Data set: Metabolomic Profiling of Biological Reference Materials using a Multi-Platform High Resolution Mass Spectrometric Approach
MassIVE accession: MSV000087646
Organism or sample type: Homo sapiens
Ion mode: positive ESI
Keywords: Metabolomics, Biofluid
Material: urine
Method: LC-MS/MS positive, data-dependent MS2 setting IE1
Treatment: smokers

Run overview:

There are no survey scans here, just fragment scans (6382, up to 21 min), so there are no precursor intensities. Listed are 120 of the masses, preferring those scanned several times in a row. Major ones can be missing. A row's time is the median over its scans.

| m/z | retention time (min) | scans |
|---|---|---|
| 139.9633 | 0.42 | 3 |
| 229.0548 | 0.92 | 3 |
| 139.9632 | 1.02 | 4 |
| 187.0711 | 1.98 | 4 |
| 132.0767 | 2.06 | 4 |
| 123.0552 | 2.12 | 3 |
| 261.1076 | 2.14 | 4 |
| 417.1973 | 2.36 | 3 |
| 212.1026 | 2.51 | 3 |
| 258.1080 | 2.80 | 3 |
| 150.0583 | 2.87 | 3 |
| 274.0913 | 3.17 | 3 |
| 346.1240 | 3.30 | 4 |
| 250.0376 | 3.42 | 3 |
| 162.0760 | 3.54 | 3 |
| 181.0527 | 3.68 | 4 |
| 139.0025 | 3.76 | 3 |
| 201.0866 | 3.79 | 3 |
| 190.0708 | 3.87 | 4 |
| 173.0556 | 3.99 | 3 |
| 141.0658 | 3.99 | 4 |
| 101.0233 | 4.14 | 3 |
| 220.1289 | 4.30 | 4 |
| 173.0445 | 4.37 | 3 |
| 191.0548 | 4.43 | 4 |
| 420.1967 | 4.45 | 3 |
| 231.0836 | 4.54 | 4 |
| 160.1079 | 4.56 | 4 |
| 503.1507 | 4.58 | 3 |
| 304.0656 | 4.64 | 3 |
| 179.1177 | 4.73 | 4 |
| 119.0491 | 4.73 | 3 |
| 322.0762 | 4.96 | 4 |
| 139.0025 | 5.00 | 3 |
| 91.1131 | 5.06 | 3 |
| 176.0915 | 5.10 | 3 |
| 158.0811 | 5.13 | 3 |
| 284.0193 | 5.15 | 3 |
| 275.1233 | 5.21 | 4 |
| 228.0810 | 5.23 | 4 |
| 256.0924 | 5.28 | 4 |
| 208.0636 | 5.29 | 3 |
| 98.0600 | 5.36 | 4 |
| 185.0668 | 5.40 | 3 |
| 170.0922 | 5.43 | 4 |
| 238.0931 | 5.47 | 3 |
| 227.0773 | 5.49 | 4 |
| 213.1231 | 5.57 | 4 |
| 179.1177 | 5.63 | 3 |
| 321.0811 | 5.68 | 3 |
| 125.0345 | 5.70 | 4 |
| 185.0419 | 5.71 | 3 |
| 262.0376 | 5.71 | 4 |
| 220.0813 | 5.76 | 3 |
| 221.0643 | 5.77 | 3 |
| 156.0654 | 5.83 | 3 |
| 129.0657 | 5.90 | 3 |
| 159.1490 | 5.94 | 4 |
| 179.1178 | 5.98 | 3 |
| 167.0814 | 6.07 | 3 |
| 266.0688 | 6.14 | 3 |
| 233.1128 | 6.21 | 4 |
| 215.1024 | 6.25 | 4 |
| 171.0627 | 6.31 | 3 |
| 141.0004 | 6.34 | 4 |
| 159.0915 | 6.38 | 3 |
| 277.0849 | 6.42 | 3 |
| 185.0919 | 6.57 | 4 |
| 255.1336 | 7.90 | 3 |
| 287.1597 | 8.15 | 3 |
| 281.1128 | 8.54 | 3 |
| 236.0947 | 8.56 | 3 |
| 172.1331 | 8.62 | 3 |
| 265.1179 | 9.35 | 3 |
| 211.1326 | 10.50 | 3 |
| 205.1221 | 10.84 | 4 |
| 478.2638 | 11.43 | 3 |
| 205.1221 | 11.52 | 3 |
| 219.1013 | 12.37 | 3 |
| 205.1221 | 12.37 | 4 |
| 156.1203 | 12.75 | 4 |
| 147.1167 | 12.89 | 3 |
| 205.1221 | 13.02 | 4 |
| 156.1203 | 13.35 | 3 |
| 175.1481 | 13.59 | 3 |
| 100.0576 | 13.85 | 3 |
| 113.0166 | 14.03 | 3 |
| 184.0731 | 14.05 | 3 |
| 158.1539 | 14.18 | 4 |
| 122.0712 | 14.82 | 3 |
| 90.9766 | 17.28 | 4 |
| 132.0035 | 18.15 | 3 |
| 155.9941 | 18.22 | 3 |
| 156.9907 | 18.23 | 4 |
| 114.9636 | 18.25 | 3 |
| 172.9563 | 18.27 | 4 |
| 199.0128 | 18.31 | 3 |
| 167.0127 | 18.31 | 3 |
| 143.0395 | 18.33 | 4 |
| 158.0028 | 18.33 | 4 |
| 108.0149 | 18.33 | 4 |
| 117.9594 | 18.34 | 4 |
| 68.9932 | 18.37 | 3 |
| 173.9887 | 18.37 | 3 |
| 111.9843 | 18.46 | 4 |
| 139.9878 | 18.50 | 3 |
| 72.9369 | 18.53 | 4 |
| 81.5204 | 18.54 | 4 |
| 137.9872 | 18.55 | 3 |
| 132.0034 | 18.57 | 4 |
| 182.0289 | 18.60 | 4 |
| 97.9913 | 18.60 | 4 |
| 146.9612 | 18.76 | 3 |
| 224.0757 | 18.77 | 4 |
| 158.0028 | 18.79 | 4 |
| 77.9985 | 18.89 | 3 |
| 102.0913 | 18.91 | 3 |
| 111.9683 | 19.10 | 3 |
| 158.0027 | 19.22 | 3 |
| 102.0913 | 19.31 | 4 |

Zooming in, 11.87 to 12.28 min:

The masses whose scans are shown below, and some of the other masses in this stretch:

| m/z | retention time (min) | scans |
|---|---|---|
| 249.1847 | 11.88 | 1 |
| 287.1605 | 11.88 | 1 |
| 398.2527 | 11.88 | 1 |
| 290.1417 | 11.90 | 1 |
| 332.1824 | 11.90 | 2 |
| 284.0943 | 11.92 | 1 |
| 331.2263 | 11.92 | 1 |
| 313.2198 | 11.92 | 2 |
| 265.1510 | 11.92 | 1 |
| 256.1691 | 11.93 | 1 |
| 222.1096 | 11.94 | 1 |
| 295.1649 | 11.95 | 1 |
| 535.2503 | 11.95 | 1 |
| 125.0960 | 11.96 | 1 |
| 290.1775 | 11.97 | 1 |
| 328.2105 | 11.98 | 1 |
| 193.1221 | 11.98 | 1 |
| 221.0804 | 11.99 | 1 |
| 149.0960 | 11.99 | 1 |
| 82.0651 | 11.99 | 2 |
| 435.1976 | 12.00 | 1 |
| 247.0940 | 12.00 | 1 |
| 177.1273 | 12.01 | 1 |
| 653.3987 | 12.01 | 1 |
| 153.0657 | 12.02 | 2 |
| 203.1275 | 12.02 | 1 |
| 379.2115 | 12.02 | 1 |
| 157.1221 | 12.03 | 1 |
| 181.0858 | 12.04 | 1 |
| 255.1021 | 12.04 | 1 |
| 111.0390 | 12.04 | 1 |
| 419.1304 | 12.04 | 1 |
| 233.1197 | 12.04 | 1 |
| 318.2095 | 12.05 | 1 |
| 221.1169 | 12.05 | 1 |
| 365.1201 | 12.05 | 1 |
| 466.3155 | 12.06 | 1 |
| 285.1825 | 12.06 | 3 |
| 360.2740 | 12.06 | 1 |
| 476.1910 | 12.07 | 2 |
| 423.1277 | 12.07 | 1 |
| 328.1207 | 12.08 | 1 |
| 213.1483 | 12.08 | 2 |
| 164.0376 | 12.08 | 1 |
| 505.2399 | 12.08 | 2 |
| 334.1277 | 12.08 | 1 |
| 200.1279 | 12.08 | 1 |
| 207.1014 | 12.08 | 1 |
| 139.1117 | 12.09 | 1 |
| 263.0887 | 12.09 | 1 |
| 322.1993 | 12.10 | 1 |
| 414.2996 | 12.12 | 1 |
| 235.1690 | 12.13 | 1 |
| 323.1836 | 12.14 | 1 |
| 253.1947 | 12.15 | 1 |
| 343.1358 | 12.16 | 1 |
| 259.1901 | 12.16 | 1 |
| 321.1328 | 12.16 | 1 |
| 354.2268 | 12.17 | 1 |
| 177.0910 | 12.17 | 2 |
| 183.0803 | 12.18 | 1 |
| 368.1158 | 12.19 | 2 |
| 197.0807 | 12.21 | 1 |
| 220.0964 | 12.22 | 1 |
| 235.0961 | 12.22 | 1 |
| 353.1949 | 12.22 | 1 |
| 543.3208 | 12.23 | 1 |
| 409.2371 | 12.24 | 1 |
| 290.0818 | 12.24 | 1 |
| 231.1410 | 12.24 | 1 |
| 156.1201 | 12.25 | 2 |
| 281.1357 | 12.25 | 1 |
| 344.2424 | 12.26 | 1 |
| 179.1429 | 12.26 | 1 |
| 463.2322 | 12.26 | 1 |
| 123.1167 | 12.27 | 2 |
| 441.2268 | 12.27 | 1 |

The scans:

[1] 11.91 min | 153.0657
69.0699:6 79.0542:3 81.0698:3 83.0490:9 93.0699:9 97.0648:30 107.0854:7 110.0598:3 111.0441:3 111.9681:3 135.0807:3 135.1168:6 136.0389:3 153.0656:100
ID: Likely formula C7H8N2O2 ([M+H]+, ion C7H9N2O2+). Confidence 0.94.
Structure candidates for C7H8N2O2 [M+H]+, most likely first:
N1-Methyl-2-pyridone-5-carboxamide, Cn1cc(C(N)=O)ccc1=O 13%
none of these 87%
Assigned peaks:
69.0699: C5H9+ (loss of C2N2O2)
79.0542: C6H7+ (loss of CH2N2O2)
81.0698: C6H9+ (loss of CN2O2)
83.0490: C5H7O+ (loss of C2H2N2O)
97.0648: C6H9O+ (loss of CN2O)
110.0598: C6H8NO+ (loss of HNCO)
111.0441: C6H7O2+ (loss of CH2N2)
136.0389: C7H6NO2+ (loss of NH3)
153.0656: precursor

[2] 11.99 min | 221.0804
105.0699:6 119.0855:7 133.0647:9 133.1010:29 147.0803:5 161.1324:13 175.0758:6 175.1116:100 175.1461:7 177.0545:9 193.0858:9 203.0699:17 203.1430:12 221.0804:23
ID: Ion formula C12H13O4+; adduct and structure open. Some main peaks are unassigned, so the spectrum may be mixed.

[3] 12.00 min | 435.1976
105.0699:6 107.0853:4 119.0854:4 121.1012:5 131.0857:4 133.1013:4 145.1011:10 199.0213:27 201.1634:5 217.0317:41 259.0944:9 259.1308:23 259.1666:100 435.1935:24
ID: Likely formula C21H32O8 ([M+Na]+, ion C21H32NaO8+). Confidence 0.94.
Assigned peaks:
105.0699: C8H9+
119.0854: C9H11+
121.1012: C9H13+
131.0857: C10H11+
145.1011: C11H13+
199.0213: C6H8NaO6+
201.1634: C15H21+
217.0317: C6H10NaO7+
259.0944: C13H16NaO4+
259.1308: C14H20NaO3+
259.1666: C15H24NaO2+

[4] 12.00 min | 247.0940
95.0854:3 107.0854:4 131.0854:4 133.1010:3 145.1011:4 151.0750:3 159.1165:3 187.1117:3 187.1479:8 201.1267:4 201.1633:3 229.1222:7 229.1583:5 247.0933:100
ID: Ion formula C12H16NaO4+; adduct and structure open. Another ion of the same compound would help confirm this. Confidence 0.98.
Assigned peaks:
95.0854: C7H11+
107.0854: C8H11+
131.0854: C10H11+
133.1010: C10H13+
145.1011: C11H13+
151.0750: C9H11O2+ (loss of C3H5NaO2)
247.0933: precursor

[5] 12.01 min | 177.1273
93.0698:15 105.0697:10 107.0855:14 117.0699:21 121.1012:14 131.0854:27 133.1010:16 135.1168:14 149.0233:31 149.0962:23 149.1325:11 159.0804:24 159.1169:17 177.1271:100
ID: Ion formula C12H17O+; adduct and structure open. May be an in-source fragment. Confidence 1.00.
Assigned peaks:
93.0698: C7H9+ (loss of C5H8O)
105.0697: C8H9+ (loss of C4H8O)
107.0855: C8H11+ (loss of C4H6O)
117.0699: C9H9+ (loss of C3H8O)
121.1012: C9H13+ (loss of C3H4O)
131.0854: C10H11+ (loss of C2H6O)
133.1010: C10H13+ (loss of C2H4O)
135.1168: C10H15+ (loss of C2H2O)
149.0962: C10H13O+ (loss of C2H4)
149.1325: C11H17+ (loss of CO)
159.1169: C12H15+ (loss of H2O)
177.1271: precursor

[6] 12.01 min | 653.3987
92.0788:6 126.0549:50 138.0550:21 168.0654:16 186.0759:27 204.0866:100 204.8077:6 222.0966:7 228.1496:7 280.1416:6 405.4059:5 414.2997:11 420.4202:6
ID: Likely formula C34H56N2O10 ([M+H]+, ion C34H57N2O10+). Confidence 0.96.
Assigned peaks:
126.0549: C6H8NO2+
138.0550: C7H8NO2+
168.0654: C8H10NO3+
186.0759: C8H12NO4+
204.0866: C8H14NO5+
222.0966: C8H16NO6+
414.2997: C26H40NO3+
420.4202: C28H54NO+

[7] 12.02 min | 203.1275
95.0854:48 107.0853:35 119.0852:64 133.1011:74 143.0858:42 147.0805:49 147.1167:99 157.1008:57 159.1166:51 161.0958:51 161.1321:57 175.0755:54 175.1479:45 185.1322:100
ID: Best ion formula, uncertain: C10H19O4+. This scan alone may not settle the call.

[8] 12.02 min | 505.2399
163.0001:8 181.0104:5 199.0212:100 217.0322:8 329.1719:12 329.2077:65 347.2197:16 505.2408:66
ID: Likely formula C25H38O9 ([M+Na]+, ion C25H38NaO9+). Confidence 0.94.
Structure candidates for C25H38O9 [M+Na]+, most likely first:
11-beta-hydroxyandrosterone-3-glucuronide, CC12CC(O)C3C(CCC4CC(OC5OC(C(=O)O)C(O)C(O)C5O)CCC43C)C1CCC2=O 17%
none of these 83%
Assigned peaks:
163.0001: C6H4NaO4+
181.0104: C6H6NaO5+
199.0212: C6H8NaO6+
217.0322: C6H10NaO7+
329.1719: C18H26NaO4+
329.2077: C19H30NaO3+
347.2197: C19H32NaO4+
505.2408: precursor

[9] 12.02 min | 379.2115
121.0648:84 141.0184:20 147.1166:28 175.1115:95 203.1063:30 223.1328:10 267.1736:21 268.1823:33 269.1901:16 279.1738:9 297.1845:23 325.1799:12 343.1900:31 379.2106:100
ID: Likely formula C21H30O6 ([M+H]+, ion C21H31O6+). Confidence 0.80.
Structure candidates for C21H30O6 [M+H]+, most likely first:
CC12CCC(=O)C=C1CCC1C2C(O)CC2(C)C1CC(O)C2(O)C(=O)CO 15%
CC12CCC(=O)C=C1CCC1C2C(O)CC2(C)C(O)(C(=O)CO)CCC12O 12%
6-beta-Hydroxycortisol, CC12CCC(=O)C=C1C(O)CC1C2C(O)CC2(C)C1CCC2(O)C(=O)CO 10%
CC12CCC(=O)C=C1CCC1C2C(O)CC2(C)C1CC(O)C2C(O)C(=O)O 4%
CC12CCC(=O)C=C1CCC1C2C(O)CC2(C)C1CCC2(O)C(=O)C(O)O 3%
none of these 56%
Assigned peaks:
121.0648: C8H9O+
141.0184: C6H5O4+
147.1166: C11H15+
175.1115: C12H15O+
203.1063: C13H15O2+
223.1328: C13H19O3+
267.1736: C19H23O+
268.1823: C19H24O+•
269.1901: C19H25O+
279.1738: C20H23O+
297.1845: C20H25O2+
325.1799: C21H25O3+ (loss of 3 H2O)
343.1900: C21H27O4+ (loss of 2 H2O)
379.2106: precursor

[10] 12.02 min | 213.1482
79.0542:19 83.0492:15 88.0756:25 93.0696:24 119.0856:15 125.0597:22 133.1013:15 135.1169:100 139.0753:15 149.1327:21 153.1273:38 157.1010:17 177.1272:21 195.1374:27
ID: [M+H]+ of C12H20O3, probably Dihydrojasmonic Acid, CCCCCC1C(=O)CCC1CC(=O)O. Confidence 0.75.
Structure candidates for C12H20O3 [M+H]+, most likely first:
Dihydrojasmonic Acid, CCCCCC1C(=O)CCC1CC(=O)O 75%
2-[(1R,5S)-2-oxo-5-pentylcyclopentyl]acetic acid, CCCCCC1CCC(=O)C1CC(=O)O 9%
2-[2-(2-methylbutyl)-3-oxocyclopentyl]acetic acid, CCC(C)CC1C(=O)CCC1CC(=O)O 3%
none of these 13%
Assigned peaks:
79.0542: C6H7+
83.0492: C5H7O+
93.0696: C7H9+
119.0856: C9H11+
125.0597: C7H9O2+ (loss of C5H12O)
133.1013: C10H13+
135.1169: C10H15+ (loss of C2H6O3)
139.0753: C8H11O2+ (loss of C4H10O)
149.1327: C11H17+ (loss of CH2O2 + H2O)
153.1273: C10H17O+ (loss of C2H4O2)
177.1272: C12H17O+ (loss of 2 H2O)
195.1374: C12H19O2+ (loss of H2O)

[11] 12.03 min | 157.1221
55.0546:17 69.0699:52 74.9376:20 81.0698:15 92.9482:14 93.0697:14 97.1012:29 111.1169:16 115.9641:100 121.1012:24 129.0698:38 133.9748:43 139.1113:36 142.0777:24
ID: Ion formula C9H17O2+; adduct and structure open.

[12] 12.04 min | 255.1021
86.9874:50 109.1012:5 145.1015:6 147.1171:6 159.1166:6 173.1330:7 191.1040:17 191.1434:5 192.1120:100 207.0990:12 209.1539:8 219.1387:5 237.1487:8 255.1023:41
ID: Neutral losses: CH4S to 207.0990. Small ions: 145.1015 C11H13+.

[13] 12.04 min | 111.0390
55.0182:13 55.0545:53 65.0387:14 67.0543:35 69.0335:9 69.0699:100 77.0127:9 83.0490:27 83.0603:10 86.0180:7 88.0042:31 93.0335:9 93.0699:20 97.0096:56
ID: No annotation.

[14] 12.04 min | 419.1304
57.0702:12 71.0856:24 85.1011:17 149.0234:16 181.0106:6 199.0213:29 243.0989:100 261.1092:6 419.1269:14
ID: Best ion formula, uncertain: C19H24NaO9+. Confidence 0.60.
Assigned peaks:
57.0702: C4H9+
71.0856: C5H11+
85.1011: C6H13+
149.0234: C8H5O3+
181.0106: C6H6NaO5+
199.0213: C6H8NaO6+
243.0989: C13H16NaO3+
261.1092: C13H18NaO4+
419.1269: precursor

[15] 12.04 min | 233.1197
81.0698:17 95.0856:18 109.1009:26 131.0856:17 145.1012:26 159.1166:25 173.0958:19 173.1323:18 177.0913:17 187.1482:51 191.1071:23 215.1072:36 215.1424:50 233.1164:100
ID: Small ions: 109.1009 C8H13+, 95.0856 C7H11+, 81.0698 C6H9+.

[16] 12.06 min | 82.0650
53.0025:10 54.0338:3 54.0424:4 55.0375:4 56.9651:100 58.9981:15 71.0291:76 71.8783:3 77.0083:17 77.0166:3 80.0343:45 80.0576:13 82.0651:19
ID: Ion formula C5H8N+; adduct and structure open. Another ion of the same compound would help confirm this. Some main peaks are unassigned, so the spectrum may be mixed.

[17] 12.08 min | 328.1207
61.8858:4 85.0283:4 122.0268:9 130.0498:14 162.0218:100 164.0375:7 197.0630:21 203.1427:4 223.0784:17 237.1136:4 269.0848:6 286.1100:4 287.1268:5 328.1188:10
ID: Likely formula C15H21NO5S ([M+H]+, ion C15H22NO5S+). Confidence 0.70.
Assigned peaks:
85.0283: C4H5O2+
122.0268: C3H8NO2S+
130.0498: C5H8NO3+
162.0218: C5H8NO3S+
164.0375: C5H10NO3S+
197.0630: C10H13O2S+
203.1427: C14H19O+
223.0784: C12H15O2S+
269.0848: C13H17O4S+ (loss of C2H5NO)
286.1100: C13H20NO4S+ (loss of C2H2O)
328.1188: precursor

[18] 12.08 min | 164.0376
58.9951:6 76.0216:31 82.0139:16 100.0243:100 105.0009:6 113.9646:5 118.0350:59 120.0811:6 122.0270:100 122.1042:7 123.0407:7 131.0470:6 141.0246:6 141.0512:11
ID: Best ion formula, uncertain: C5H10NO3S+. The call may need more than this one scan.

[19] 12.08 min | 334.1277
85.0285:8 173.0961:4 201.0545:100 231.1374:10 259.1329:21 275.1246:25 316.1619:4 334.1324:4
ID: Tentative formulas, best first: C17H20NO6+ 0.62. Assuming C17H20NO6+: fragments: 259.1329 C16H19O3+, 231.1374 C15H19O2+, 201.0545 C12H9O3+, 173.0961 C12H13O+, 85.0285 C4H5O2+.

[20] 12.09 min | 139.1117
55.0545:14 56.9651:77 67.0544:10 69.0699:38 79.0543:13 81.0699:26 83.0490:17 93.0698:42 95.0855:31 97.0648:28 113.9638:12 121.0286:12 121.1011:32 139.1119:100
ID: Ion formula C9H15O+; adduct and structure open. Confidence 1.00.
Assigned peaks:
55.0545: C4H7+ (loss of C5H8O)
67.0544: C5H7+ (loss of C4H8O)
69.0699: C5H9+ (loss of C4H6O)
79.0543: C6H7+ (loss of C3H8O)
81.0699: C6H9+ (loss of C3H6O)
83.0490: C5H7O+ (loss of C4H8)
93.0698: C7H9+ (loss of C2H6O)
95.0855: C7H11+ (loss of C2H4O)
97.0648: C6H9O+ (loss of C3H6)
121.1011: C9H13+ (loss of H2O)
139.1119: precursor

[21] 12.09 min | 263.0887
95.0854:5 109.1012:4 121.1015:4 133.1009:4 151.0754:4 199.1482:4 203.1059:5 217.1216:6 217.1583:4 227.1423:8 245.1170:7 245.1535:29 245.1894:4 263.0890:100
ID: Ion formula C12H16NaO5+; adduct and structure open. Another ion of the same compound would help confirm this.

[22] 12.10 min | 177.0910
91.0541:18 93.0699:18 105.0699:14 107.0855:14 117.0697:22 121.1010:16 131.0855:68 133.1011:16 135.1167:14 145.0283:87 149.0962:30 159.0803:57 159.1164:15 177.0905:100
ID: Ion formula C11H13O2+; adduct and structure open. Confidence 1.00.
Structure candidates for C11H12O2 [M+H]+, most likely first:
Cinnamyl acetate, CC(=O)OCC=Cc1ccccc1 15%
none of these 85%
Assigned peaks:
91.0541: C7H7+ (loss of C4H6O2)
93.0699: C7H9+ (loss of C4H4O2)
105.0699: C8H9+ (loss of C3H4O2)
107.0855: C8H11+ (loss of C3H2O2)
117.0697: C9H9+ (loss of C2H4O2)
121.1010: C9H13+ (loss of C2O2)
131.0855: C10H11+ (loss of CH2O2)
133.1011: C10H13+ (loss of CO2)
149.0962: C10H13O+ (loss of CO)
159.0803: C11H11O+ (loss of H2O)
177.0905: precursor

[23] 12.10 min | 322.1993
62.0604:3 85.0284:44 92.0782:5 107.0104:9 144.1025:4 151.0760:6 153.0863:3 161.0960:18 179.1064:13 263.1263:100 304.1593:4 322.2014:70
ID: Neutral losses: C3H9N to 263.1263. Small ions: 85.0284 C4H5O2+.

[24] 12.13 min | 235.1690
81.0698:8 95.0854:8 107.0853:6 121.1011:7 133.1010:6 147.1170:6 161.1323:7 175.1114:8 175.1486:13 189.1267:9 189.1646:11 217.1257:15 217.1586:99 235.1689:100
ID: [M+H]+ of C15H22O2, probably Valerenic acid, CC(=CC1CCC(C)C2CCC(C)=C12)C(=O)O. Confidence 0.78.
Structure candidates for C15H22O2 [M+H]+, most likely first:
Valerenic acid, CC(=CC1CCC(C)C2CCC(C)=C12)C(=O)O 78%
none of these 22%
Assigned peaks:
81.0698: C6H9+
95.0854: C7H11+
107.0853: C8H11+
121.1011: C9H13+
133.1010: C10H13+
147.1170: C11H15+ (loss of C4H8O2)
161.1323: C12H17+ (loss of C3H6O2)
175.1114: C12H15O+ (loss of C3H8O)
175.1486: C13H19+ (loss of C2H4O2)
189.1267: C13H17O+ (loss of C2H6O)
189.1646: C14H21+ (loss of CH2O2)
217.1586: C15H21O+ (loss of H2O)
235.1689: precursor

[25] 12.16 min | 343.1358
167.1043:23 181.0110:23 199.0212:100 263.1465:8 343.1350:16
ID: Likely formula C14H24O8 ([M+Na]+, ion C14H24NaO8+). Confidence 0.99.
Structure candidates for C14H24O8 [M+Na]+, most likely first:
Valproic acid acyl-glucuronide, CCCC(CCC)C(=O)OC1OC(C(=O)O)C(O)C(O)C1O 16%
Octanoylglucuronide, CCCCCCCC(=O)OC1OC(C(=O)O)C(O)C(O)C1O 4%
CCCCC(CC)C(=O)OC1OC(C(=O)O)C(O)C(O)C1O 4%
none of these 76%
Assigned peaks:
167.1043: C8H16NaO2+
181.0110: C6H6NaO5+
199.0212: C6H8NaO6+
343.1350: precursor

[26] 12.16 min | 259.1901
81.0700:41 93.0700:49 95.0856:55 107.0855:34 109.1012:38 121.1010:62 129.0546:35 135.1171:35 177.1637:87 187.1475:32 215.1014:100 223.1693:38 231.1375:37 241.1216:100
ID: Best ion formula, uncertain: C14H27O4+. Confidence 0.86.
Structure candidates for C14H26O4 [M+H]+, most likely first:
Tetradecanedioic acid, O=C(O)CCCCCCCCCCCCC(=O)O 25%
none of these 75%
Assigned peaks:
81.0700: C6H9+
93.0700: C7H9+
95.0856: C7H11+
107.0855: C8H11+
109.1012: C8H13+
121.1010: C9H13+
129.0546: C6H9O3+
135.1171: C10H15+
177.1637: C13H21+
187.1475: C14H19+
223.1693: C14H23O2+ (loss of 2 H2O)

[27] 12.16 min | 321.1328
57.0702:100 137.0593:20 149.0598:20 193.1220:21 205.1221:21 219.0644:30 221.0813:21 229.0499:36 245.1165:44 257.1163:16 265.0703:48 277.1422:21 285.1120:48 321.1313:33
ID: Likely formula C17H20O6 ([M+H]+, ion C17H21O6+). Confidence 0.74.
Assigned peaks:
57.0702: C4H9+
137.0593: C8H9O2+
149.0598: C9H9O2+
193.1220: C12H17O2+
205.1221: C13H17O2+
219.0644: C12H11O4+
221.0813: C12H13O4+
245.1165: C15H17O3+ (loss of C2H4O3)
257.1163: C16H17O3+ (loss of CH2O2 + H2O)
265.0703: C13H13O6+ (loss of C4H8)
285.1120: C17H17O4+ (loss of 2 H2O)
321.1313: precursor

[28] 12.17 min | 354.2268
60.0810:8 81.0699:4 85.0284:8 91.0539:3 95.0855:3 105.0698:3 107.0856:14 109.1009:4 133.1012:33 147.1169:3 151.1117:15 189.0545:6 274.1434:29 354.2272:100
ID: Ion formula C19H32NO5+; adduct and structure open. Confidence 0.99.
Assigned peaks:
60.0810: C3H10N+
81.0699: C6H9+
85.0284: C4H5O2+
91.0539: C7H7+
95.0855: C7H11+
105.0698: C8H9+
107.0856: C8H11+
109.1009: C8H13+
133.1012: C10H13+
147.1169: C11H15+
151.1117: C10H15O+
189.0545: C11H9O3+
274.1434: C16H20NO3+
354.2272: precursor

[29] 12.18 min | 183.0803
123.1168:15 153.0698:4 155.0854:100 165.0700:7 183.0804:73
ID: Ion formula C13H11O+; adduct and structure open. Confidence 1.00.
Assigned peaks:
153.0698: C12H9+ (loss of CH2O)
155.0854: C12H11+ (loss of CO)
165.0700: C13H9+ (loss of H2O)
183.0804: precursor

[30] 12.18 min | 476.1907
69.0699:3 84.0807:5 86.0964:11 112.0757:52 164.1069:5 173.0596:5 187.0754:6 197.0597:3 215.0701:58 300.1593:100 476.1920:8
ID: Best ion formula, uncertain: C24H30NO9+. Confidence 0.85.
Assigned peaks:
84.0807: C5H10N+
86.0964: C5H12N+
112.0757: C6H10NO+
164.1069: C10H14NO+
173.0596: C11H9O2+
187.0754: C12H11O2+
215.0701: C13H11O3+
300.1593: C18H22NO3+
476.1920: precursor

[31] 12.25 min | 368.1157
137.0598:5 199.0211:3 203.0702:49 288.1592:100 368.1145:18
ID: Likely formula C17H21NO6S ([M+H]+, ion C17H22NO6S+). Confidence 0.99.
Structure candidates for C17H21NO6S [M+H]+, most likely first:
COc1cc(C=CC=CC(=O)N2CCCCC2)ccc1OS(=O)(=O)O (in silico) 21%
none of these 79%
Assigned peaks:
137.0598: C8H9O2+
203.0702: C12H11O3+
288.1592: C17H22NO3+ (loss of SO3)
368.1145: precursor

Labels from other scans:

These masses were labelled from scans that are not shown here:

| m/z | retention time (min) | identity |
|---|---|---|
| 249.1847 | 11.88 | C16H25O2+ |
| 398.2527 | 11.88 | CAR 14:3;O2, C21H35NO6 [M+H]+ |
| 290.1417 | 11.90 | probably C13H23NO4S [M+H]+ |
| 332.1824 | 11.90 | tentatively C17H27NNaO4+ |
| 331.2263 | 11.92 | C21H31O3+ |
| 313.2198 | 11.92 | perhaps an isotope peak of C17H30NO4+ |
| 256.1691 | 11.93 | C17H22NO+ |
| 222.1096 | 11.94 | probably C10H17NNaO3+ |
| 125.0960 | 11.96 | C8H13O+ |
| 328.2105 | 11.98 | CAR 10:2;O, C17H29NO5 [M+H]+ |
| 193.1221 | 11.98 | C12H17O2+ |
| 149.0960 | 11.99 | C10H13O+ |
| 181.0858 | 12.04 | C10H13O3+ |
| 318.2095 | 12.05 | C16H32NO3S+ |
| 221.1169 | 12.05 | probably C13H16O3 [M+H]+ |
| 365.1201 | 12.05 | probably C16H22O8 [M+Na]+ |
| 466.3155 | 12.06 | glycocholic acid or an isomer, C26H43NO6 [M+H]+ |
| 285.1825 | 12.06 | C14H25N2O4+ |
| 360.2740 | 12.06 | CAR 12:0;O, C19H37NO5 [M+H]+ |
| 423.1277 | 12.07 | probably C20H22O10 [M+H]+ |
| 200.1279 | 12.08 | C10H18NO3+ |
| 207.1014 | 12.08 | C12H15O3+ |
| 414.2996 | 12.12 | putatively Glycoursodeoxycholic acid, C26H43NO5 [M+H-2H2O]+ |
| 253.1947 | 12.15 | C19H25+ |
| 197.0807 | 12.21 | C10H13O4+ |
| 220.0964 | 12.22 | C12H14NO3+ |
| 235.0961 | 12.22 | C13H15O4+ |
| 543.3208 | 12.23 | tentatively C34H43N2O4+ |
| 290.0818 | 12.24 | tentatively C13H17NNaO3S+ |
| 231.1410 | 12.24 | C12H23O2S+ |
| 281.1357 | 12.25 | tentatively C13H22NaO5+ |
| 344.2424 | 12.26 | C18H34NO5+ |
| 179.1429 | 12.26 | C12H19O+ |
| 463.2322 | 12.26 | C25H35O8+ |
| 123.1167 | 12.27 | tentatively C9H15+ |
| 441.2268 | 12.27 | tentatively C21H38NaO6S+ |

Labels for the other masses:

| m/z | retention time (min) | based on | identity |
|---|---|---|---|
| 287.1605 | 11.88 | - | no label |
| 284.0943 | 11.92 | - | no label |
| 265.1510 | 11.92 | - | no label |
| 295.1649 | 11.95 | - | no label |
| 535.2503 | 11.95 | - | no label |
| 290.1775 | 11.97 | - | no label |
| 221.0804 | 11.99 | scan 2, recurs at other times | probably C12H13O4+ (the spectrum may be mixed) (perhaps background, or a peak's tail) |
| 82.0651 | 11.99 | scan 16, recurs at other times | probably C5H8N+ (the spectrum may be mixed) (perhaps background, or a peak's tail) |
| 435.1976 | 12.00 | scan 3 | probably C21H32O8 [M+Na]+ |
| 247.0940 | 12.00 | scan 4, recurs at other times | probably C12H16NaO4+ (perhaps background, or a peak's tail) |
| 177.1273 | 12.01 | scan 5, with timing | probably [M+H-2H2O]+ of the molecule that gives 213.1483 (likely Dihydrojasmonic Acid) |
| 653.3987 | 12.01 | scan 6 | probably C34H56N2O10 [M+H]+ |
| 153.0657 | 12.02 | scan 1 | probably C7H8N2O2 [M+H]+ |
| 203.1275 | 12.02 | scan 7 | tentatively C10H19O4+ |
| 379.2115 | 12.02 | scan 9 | probably C21H30O6 [M+H]+ |
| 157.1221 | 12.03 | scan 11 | probably C9H17O2+ |
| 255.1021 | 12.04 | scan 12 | no label |
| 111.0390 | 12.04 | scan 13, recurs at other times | no label (perhaps background, or a peak's tail) |
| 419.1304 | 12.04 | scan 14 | tentatively C19H24NaO9+ |
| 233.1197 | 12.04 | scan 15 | no label |
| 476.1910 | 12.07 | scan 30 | tentatively C24H30NO9+ |
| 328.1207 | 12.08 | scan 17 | probably C15H21NO5S [M+H]+ |
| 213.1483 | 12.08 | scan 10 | likely Dihydrojasmonic Acid, C12H20O3 [M+H]+ |
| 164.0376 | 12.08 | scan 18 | tentatively C5H10NO3S+ |
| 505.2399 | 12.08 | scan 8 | probably C25H38O9 [M+Na]+ |
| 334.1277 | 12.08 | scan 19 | no label |
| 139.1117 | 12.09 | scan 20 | C9H15O+ |
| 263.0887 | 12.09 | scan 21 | probably C12H16NaO5+ |
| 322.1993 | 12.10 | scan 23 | no label |
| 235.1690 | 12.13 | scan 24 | likely Valerenic acid, C15H22O2 [M+H]+ |
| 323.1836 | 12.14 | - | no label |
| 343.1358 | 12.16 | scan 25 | probably C14H24O8 [M+Na]+ |
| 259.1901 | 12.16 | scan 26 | tentatively C14H27O4+ |
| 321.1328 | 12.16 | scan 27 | probably C17H20O6 [M+H]+ |
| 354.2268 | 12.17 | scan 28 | C19H32NO5+ |
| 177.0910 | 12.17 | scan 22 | C11H13O2+ |
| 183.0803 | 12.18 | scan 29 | C13H11O+ |
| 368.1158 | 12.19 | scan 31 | probably C17H21NO6S [M+H]+ |
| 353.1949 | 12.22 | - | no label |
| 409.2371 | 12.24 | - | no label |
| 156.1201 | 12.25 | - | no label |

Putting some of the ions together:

- At 12.08 min, 2 masses probably come from one molecule, likely Dihydrojasmonic Acid (C12H20O3): 213.1483 [M+H]+ and 177.1273 [M+H-2H2O]+.